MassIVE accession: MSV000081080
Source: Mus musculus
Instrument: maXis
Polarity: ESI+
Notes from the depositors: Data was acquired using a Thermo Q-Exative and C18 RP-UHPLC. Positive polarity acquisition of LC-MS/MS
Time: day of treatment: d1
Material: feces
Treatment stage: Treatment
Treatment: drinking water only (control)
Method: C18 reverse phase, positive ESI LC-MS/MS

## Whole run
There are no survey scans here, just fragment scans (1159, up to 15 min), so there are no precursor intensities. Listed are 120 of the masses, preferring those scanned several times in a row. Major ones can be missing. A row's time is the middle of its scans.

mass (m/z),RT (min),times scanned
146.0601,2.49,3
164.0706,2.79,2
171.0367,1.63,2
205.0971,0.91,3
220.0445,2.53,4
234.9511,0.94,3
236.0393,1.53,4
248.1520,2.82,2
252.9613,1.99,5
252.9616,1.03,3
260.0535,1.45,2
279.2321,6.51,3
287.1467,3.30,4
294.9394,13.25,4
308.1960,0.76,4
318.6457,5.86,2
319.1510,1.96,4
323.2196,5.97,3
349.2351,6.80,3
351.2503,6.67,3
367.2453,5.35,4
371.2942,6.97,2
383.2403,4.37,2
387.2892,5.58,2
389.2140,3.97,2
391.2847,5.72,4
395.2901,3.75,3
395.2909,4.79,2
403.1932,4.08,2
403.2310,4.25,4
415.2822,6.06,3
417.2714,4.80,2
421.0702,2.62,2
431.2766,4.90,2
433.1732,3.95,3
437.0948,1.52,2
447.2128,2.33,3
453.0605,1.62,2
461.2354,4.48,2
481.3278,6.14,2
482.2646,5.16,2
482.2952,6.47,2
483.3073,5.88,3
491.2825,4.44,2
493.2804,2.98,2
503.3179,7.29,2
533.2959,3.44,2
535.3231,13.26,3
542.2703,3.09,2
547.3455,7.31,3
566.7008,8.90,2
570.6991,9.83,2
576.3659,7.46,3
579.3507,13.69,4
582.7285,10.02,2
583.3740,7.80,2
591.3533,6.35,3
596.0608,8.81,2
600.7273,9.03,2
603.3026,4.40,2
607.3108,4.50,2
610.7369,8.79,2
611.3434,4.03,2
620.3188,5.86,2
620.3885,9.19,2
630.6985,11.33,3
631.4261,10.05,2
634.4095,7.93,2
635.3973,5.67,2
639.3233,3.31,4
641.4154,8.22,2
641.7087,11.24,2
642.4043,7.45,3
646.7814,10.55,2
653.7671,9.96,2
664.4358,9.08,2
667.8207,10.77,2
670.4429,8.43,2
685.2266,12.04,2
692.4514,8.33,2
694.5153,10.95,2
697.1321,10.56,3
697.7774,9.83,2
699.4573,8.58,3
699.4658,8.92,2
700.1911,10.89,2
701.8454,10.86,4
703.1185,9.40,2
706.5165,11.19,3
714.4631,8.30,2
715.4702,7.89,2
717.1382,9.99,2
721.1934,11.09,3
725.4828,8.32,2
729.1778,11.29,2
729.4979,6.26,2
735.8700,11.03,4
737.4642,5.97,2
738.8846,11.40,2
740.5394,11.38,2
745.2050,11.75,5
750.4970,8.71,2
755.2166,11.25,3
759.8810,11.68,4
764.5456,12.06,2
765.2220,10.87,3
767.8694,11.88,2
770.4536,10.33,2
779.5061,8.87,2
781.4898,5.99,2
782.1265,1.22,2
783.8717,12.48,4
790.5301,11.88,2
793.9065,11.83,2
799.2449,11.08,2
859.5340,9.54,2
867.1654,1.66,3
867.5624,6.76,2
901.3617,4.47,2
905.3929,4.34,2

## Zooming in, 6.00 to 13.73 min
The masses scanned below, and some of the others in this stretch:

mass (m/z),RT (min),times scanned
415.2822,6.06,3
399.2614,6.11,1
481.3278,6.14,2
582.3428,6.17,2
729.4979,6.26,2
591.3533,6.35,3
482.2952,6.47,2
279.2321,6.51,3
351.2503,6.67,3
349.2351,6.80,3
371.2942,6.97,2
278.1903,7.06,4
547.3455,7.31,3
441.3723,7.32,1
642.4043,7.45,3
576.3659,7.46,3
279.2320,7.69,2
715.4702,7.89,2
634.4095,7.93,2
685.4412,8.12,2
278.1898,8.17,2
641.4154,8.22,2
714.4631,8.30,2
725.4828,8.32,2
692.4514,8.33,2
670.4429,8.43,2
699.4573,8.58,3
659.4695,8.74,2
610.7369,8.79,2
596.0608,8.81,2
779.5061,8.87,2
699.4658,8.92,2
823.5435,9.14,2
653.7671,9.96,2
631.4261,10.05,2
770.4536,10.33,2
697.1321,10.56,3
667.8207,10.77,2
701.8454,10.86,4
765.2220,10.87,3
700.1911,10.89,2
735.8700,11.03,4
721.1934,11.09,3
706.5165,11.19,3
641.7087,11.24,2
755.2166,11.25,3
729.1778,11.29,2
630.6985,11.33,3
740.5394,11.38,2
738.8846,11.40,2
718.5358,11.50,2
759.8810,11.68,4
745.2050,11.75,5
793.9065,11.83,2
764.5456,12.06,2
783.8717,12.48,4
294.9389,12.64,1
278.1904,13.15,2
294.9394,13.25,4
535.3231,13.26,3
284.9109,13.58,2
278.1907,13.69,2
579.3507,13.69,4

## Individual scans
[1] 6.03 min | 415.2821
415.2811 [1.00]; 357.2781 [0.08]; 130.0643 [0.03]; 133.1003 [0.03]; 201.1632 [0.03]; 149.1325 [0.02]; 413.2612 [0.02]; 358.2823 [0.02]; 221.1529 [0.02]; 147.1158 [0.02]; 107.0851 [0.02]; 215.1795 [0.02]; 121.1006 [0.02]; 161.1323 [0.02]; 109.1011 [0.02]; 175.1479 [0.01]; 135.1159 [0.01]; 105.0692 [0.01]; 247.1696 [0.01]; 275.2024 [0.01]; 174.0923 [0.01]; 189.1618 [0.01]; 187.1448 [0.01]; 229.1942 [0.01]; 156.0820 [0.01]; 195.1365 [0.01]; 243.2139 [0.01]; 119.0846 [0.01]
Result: C24H40NaO4+; most likely C24H40O4 as [M+Na]+. No structure assigned. (p = 1.00). Likely class: Steroids and steroid derivatives.
Chance of each structure for C24H40O4 [M+Na]+: Deoxycholic acid, CC(CCC(=O)O)C1CCC2C3CCC4CC(O)CCC4(C)C3CC(O)C12C 27% | CC(CCC(=O)O)C1CCC2C3CCC4CC(O)CCC4(C)C3C(O)CC12C 10% | CC(CCC(=O)O)C1CCC2C1C(C)CC1C2C(O)CC2CC(O)CCC21C 8% | ChenoDeoxyCholic acid, CC(CCC(=O)O)C1CCC2C3C(O)CC4CC(O)CCC4(C)C3CCC12C 6% | 1beta,3alpha-Dihydroxy-5beta-cholan-24-oic Acid, CC(CCC(=O)O)C1CCC2C3CCC4CC(O)CC(O)C4(C)C3CCC12C 6% | none of these 43%
Peak formulas, by exact mass: m/z 105.0692 C8H9+ | m/z 107.0851 C8H11+ | m/z 109.1011 C8H13+ | m/z 119.0846 C9H11+ | m/z 121.1006 C9H13+ | m/z 133.1003 C10H13+ | m/z 135.1159 C10H15+ | m/z 147.1158 C11H15+ | m/z 149.1325 C11H17+ | m/z 161.1323 C12H17+ | m/z 175.1479 C13H19+ | m/z 201.1632 C15H21+ | m/z 215.1795 C16H23+ | m/z 221.1529 C14H21O2+ | m/z 229.1942 C17H25+ | m/z 247.1696 C16H23O2+ | m/z 357.2781 C24H37O2+ | m/z 415.2811 precursor

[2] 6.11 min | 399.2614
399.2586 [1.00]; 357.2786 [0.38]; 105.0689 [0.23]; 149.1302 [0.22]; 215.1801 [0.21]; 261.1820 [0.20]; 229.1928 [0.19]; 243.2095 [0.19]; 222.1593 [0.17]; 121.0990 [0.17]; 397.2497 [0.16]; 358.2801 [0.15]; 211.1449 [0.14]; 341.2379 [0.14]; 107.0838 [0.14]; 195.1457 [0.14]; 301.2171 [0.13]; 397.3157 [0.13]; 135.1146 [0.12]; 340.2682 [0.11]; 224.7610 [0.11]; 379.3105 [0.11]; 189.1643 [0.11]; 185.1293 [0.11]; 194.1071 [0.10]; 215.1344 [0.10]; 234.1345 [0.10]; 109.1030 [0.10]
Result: Fragments with one fitting formula: 105.0689 C8H9+. No formula scored well. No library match.

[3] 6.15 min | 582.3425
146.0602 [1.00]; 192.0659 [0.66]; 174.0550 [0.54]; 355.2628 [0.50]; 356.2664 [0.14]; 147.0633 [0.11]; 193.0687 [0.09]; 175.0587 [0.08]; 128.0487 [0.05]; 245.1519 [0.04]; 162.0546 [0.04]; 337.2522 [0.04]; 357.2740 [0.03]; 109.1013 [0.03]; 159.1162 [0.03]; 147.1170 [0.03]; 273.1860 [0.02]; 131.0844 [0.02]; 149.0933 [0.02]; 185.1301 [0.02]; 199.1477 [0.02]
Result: C34H48NO7+; most likely C34H47NO7 as [M+H]+. No structure assigned. (p = 0.94). Likely class: Steroids and steroid derivatives.
Chance of each structure for C34H47NO7 [M+H]+: CC(CCC(=O)O)C1CCC2C3C(O)CC4CC(OC(=O)CC5C(=O)Nc6ccccc65)CCC4(C)C3CC(O)C12C (in silico) 17% | none of these 83%
Peak formulas, by exact mass: m/z 128.0487 C9H6N+ | m/z 146.0602 C9H8NO+ | m/z 174.0550 C10H8NO2+ | m/z 192.0659 C10H10NO3+ | m/z 355.2628 C24H35O2+

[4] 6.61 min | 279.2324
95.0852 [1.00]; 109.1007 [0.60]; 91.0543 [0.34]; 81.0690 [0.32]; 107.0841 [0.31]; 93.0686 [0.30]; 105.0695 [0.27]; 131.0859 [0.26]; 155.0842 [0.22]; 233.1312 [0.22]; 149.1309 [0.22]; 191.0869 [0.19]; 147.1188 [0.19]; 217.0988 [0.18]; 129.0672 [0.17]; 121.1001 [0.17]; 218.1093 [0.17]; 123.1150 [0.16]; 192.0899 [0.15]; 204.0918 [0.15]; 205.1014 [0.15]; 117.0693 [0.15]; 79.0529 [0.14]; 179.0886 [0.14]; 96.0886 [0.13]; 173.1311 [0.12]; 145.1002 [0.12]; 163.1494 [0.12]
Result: The ion is C18H31O2+.

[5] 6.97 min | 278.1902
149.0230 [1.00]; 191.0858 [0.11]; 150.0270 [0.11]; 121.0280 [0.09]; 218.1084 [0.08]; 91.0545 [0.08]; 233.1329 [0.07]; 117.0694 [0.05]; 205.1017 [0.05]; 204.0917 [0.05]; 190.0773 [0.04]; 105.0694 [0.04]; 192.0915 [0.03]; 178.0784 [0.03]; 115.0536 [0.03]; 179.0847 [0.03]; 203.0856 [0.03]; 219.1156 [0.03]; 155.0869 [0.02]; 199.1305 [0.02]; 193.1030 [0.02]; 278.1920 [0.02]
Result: The ion is C20H24N+. Some main peaks are unassigned, so the spectrum may be mixed.

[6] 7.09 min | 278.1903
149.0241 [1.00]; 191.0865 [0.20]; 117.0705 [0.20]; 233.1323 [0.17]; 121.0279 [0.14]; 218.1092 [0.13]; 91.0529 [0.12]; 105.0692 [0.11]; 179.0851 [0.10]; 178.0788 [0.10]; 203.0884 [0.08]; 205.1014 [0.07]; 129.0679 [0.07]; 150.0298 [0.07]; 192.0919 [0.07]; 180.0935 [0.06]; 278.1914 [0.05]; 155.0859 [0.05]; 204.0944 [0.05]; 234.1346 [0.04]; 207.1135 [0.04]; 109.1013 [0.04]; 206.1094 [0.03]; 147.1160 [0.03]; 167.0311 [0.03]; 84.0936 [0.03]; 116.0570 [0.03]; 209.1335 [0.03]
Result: The ion is C20H24N+. This scan alone may not settle the call. Some main peaks are unassigned, so the spectrum may be mixed.

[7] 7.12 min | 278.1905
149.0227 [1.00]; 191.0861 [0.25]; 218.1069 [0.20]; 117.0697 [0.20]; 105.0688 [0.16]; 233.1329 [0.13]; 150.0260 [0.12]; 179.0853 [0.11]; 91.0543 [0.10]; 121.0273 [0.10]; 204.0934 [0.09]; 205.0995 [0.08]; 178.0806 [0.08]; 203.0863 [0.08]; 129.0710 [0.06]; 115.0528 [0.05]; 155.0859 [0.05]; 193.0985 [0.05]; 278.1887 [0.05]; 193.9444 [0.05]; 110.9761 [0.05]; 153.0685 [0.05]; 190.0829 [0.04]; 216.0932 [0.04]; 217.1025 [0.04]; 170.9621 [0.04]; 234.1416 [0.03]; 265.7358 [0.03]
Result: The ion is C20H24N+. This scan alone may not settle the call.

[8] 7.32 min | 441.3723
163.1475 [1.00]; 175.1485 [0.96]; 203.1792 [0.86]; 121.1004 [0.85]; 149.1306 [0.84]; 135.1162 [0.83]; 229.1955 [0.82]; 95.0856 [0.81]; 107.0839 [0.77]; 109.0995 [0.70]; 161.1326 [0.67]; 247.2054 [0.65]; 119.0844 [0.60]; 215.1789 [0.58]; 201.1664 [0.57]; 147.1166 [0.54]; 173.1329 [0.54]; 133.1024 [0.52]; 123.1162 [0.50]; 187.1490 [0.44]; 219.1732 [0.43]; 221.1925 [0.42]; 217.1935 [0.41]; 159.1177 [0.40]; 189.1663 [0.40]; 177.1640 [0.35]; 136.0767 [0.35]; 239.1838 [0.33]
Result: The ion is C30H49O2+. (p = 1.00). Likely class: Prenol lipids.
Peak formulas, by exact mass: m/z 95.0856 C7H11+ | m/z 119.0844 C9H11+ | m/z 121.1004 C9H13+ | m/z 123.1162 C9H15+ | m/z 135.1162 C10H15+ | m/z 147.1166 C11H15+ | m/z 161.1326 C12H17+ | m/z 163.1475 C12H19+ | m/z 173.1329 C13H17+ | m/z 175.1485 C13H19+ | m/z 177.1640 C13H21+ | m/z 203.1792 C15H23+ | m/z 215.1789 C16H23+ | m/z 219.1732 C15H23O+ | m/z 229.1955 C17H25+ | m/z 247.2054 C17H27O+

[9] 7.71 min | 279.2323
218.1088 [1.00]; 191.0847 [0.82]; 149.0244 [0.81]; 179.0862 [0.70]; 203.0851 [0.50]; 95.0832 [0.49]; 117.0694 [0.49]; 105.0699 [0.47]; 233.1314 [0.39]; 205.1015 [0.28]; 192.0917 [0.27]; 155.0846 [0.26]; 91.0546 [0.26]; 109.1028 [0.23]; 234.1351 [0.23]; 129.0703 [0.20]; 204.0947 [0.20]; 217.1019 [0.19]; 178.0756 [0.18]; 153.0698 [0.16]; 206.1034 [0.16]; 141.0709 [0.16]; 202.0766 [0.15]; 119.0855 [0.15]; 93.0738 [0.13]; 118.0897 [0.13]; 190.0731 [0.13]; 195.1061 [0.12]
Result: Tentative composition C18H31O2+. Some main peaks are unassigned, so the spectrum may be mixed.

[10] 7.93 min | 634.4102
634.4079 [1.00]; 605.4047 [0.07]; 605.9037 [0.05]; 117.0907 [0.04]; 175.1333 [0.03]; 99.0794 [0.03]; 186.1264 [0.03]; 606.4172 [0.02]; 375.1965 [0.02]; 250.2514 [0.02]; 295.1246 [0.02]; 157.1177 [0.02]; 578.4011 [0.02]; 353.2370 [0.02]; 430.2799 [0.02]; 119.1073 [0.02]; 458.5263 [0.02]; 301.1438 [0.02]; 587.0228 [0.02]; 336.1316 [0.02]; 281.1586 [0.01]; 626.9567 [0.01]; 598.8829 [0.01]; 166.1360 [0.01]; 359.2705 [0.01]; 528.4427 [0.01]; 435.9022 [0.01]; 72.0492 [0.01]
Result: Precursor loses CO to 606.4172. Fragments with one fitting formula: 119.1073 C6H15O2+. No formula scored well. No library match.

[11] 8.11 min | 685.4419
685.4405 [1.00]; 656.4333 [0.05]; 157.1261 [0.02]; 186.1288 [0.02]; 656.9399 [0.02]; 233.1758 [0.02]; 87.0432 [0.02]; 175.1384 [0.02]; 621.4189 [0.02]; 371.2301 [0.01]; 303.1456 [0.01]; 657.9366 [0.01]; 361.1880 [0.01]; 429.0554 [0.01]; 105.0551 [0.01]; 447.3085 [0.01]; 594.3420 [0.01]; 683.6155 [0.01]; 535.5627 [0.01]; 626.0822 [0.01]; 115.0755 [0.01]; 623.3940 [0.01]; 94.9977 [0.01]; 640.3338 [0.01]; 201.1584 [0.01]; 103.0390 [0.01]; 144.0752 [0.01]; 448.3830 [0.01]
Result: Fragments with one fitting formula: 115.0755 C6H11O2+, 105.0551 C4H9O3+, 103.0390 C4H7O3+, 87.0432 C4H7O2+. No formula scored well. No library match.

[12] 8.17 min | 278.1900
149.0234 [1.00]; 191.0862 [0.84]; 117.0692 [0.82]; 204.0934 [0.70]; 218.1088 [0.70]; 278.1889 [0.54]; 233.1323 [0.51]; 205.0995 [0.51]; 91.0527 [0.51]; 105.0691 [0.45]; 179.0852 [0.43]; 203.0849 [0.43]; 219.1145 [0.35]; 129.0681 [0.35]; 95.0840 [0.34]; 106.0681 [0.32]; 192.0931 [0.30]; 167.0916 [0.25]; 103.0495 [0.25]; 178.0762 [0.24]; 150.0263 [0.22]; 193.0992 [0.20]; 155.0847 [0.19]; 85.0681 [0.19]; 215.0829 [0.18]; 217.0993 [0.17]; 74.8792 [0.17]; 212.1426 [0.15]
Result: The ion is C20H24N+. Some main peaks are unassigned, so the spectrum may be mixed.

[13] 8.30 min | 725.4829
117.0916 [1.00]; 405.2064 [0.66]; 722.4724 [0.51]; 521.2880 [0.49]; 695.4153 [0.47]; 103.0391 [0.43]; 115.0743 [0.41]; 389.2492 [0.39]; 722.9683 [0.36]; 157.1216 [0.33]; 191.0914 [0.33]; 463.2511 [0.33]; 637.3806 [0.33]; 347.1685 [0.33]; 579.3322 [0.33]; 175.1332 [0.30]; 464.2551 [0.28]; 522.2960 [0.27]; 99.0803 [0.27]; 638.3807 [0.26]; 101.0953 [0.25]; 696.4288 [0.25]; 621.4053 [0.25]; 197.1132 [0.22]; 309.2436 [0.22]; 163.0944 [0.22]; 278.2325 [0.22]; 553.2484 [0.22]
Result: Fragments with one fitting formula: 117.0916 C6H13O2+, 103.0391 C4H7O3+, 99.0803 C6H11O+. No formula scored well. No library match.

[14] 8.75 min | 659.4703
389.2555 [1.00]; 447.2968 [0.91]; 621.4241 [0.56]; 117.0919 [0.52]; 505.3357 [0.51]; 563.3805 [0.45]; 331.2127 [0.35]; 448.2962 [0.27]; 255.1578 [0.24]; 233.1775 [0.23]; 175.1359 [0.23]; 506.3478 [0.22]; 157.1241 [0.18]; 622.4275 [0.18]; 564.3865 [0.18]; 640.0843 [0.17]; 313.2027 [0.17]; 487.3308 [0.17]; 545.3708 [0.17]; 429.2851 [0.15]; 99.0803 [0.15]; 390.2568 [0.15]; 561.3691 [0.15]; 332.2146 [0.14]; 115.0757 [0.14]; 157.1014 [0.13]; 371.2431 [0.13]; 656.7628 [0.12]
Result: Fragments with one fitting formula: 157.1014 C12H13+, 115.0757 C6H11O2+, 99.0803 C6H11O+. No formula scored well. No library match.

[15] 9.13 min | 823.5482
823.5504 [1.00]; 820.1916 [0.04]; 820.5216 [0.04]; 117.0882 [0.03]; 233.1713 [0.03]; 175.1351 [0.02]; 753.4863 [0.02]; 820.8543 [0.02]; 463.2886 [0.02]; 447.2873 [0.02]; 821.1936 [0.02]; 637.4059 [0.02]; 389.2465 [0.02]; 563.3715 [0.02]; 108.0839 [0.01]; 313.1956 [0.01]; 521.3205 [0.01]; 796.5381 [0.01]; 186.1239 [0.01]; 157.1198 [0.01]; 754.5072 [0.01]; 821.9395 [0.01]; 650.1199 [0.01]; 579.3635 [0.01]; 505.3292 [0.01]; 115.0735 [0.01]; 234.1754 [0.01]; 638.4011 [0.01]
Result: Precursor loses HCN to 796.5381. No formula scored well. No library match.

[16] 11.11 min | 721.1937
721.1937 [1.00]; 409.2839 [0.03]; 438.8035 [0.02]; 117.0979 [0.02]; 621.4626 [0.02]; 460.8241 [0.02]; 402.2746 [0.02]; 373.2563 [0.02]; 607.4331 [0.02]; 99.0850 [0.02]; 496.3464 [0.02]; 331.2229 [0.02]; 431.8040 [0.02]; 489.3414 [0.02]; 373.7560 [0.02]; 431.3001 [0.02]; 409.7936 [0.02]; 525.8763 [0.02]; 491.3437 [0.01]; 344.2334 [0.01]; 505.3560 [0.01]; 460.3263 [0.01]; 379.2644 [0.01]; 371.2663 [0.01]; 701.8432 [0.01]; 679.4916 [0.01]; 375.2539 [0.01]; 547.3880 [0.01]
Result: Tentative composition C31H38NaO18+.

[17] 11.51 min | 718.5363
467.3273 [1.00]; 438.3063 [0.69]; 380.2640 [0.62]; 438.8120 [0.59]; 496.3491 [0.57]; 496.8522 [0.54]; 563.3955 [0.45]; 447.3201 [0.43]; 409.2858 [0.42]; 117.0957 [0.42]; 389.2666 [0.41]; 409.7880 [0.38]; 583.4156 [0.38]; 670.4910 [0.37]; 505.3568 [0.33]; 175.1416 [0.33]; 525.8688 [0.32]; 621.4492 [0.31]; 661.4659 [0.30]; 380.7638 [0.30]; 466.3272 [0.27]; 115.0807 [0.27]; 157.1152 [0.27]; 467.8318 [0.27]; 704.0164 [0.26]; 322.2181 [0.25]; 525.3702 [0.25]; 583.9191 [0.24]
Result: Tentative composition C39H77NO8P+. This scan alone may not settle the call.

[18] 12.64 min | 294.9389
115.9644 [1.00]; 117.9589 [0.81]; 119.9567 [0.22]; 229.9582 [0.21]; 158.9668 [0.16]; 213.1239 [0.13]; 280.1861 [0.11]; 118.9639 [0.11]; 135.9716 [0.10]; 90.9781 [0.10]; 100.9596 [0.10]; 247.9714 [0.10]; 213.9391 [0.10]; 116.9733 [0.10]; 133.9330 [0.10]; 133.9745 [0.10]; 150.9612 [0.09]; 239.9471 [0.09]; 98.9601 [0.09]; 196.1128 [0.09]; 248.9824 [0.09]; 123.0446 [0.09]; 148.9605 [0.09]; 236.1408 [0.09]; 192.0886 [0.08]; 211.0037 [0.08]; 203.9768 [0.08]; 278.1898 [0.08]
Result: Reads as salt cluster ion. (p = 0.65)

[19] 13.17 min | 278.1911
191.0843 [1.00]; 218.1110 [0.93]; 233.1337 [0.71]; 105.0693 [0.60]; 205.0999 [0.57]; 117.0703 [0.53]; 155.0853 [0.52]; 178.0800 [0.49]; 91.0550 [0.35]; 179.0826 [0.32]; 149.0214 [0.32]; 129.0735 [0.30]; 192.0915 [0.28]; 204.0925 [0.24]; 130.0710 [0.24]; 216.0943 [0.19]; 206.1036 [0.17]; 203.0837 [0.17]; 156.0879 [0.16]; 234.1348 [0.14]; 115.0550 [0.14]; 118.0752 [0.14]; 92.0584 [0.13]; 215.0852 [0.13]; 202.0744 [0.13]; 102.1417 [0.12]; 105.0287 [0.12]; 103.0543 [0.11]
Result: Tentative composition C20H24N+. This scan alone may not settle the call.

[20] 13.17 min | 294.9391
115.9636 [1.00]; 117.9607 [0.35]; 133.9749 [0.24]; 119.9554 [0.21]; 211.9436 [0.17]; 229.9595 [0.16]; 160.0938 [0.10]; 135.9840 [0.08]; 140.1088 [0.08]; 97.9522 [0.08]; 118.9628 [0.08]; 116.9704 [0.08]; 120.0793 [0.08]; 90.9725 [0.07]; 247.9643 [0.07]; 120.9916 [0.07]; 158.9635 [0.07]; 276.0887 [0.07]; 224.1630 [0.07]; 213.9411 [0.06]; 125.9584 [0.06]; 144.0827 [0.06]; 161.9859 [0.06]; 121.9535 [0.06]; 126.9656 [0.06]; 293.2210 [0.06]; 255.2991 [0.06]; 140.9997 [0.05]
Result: Reads as salt cluster ion. (p = 0.65)

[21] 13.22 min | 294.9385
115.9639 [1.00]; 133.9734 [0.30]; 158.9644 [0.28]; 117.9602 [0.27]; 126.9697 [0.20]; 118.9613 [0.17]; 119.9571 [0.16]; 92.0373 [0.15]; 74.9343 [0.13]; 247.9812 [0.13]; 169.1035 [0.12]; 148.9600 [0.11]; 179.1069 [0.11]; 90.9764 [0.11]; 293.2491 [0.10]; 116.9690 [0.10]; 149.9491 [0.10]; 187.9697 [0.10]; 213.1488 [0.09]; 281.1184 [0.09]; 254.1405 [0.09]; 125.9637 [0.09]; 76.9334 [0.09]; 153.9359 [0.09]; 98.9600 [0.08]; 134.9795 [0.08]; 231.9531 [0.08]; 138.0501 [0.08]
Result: Reads as salt cluster ion. (p = 0.65)

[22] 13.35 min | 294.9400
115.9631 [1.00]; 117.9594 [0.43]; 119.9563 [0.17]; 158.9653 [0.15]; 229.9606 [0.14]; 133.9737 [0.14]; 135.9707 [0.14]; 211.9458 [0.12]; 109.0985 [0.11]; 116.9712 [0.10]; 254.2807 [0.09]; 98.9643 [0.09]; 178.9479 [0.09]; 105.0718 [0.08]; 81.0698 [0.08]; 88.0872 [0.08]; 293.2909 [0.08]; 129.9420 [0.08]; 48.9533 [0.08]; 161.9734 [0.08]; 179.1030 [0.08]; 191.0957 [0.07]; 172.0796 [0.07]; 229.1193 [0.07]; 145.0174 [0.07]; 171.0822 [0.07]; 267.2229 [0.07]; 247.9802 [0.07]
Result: Reads as salt cluster ion. (p = 0.65)

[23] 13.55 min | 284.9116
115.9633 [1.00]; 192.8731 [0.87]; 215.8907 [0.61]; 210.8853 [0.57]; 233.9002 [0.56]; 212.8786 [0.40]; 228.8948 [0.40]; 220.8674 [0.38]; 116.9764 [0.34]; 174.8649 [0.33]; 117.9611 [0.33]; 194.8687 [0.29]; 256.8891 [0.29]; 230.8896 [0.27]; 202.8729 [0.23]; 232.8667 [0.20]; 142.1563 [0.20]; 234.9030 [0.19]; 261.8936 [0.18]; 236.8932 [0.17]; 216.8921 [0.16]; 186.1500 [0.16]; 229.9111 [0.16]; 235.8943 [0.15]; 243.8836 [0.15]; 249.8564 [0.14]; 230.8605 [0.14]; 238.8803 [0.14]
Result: Reads as inorganic or metal-containing ion. (p = 0.80)

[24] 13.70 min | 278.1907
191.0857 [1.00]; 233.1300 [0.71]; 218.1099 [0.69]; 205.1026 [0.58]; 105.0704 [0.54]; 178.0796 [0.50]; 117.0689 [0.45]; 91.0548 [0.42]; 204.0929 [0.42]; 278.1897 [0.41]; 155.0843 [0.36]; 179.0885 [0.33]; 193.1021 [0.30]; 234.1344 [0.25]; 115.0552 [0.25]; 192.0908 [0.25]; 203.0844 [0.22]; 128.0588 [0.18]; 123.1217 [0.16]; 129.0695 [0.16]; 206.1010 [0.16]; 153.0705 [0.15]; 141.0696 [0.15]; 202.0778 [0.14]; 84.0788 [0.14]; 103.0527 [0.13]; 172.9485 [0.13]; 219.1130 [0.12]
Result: The ion is C20H24N+. This scan alone may not settle the call.

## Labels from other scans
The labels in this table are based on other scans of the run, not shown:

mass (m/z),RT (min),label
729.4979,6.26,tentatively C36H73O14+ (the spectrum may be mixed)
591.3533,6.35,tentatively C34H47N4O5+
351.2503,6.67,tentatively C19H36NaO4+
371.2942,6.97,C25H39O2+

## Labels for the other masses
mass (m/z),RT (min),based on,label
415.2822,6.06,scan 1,probably C24H40O4 [M+Na]+
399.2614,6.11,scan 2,not assigned
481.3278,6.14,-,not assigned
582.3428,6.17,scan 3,probably C34H47NO7 [M+H]+
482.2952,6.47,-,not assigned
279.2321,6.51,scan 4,probably C18H31O2+
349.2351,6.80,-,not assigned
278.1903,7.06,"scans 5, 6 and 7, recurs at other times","probably C20H24N+ (the spectrum may be mixed) (perhaps background, or a peak's tail)"
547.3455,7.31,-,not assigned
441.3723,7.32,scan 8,C30H49O2+
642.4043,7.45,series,"probably a PEG-type polymer or detergent, in a series 44.026 Da apart in neutral mass"
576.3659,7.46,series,"probably a PEG-type polymer or detergent, in a series 44.026 Da apart in neutral mass"
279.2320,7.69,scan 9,tentatively C18H31O2+ (the spectrum may be mixed)
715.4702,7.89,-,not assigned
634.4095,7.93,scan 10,not assigned
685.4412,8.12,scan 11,not assigned
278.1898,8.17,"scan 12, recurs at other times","probably C20H24N+ (the spectrum may be mixed) (perhaps background, or a peak's tail)"
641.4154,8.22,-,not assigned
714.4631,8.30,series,"probably a PEG-type polymer or detergent, in a series 44.026 Da apart in neutral mass"
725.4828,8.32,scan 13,not assigned
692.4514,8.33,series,"probably a PEG-type polymer or detergent, in a series 44.026 Da apart in neutral mass"
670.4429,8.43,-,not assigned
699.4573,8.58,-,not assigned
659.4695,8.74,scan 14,not assigned
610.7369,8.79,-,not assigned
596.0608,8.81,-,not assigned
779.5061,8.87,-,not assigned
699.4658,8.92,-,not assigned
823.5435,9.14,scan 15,not assigned
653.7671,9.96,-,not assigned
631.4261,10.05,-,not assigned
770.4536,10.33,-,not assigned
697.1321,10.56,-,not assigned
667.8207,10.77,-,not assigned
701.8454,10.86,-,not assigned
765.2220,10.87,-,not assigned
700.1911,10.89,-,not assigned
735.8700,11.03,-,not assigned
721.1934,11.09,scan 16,tentatively C31H38NaO18+
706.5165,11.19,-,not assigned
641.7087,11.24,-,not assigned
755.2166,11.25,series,"probably a PEG-type polymer or detergent, in a series 44.026 Da apart in neutral mass"
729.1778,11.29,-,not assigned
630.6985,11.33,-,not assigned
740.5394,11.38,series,"probably a PEG-type polymer or detergent, in a series 44.026 Da apart in neutral mass"
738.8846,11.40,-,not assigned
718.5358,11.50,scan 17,tentatively C39H77NO8P+
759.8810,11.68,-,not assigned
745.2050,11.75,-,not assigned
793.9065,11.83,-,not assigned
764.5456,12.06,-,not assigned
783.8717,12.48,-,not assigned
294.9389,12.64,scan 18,probably a salt cluster ion
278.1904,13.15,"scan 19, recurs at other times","tentatively C20H24N+ (perhaps background, or a peak's tail)"
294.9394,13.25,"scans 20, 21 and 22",probably a salt cluster ion
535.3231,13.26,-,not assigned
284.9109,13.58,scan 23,probably an inorganic or metal-containing ion
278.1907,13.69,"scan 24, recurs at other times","probably C20H24N+ (perhaps background, or a peak's tail)"
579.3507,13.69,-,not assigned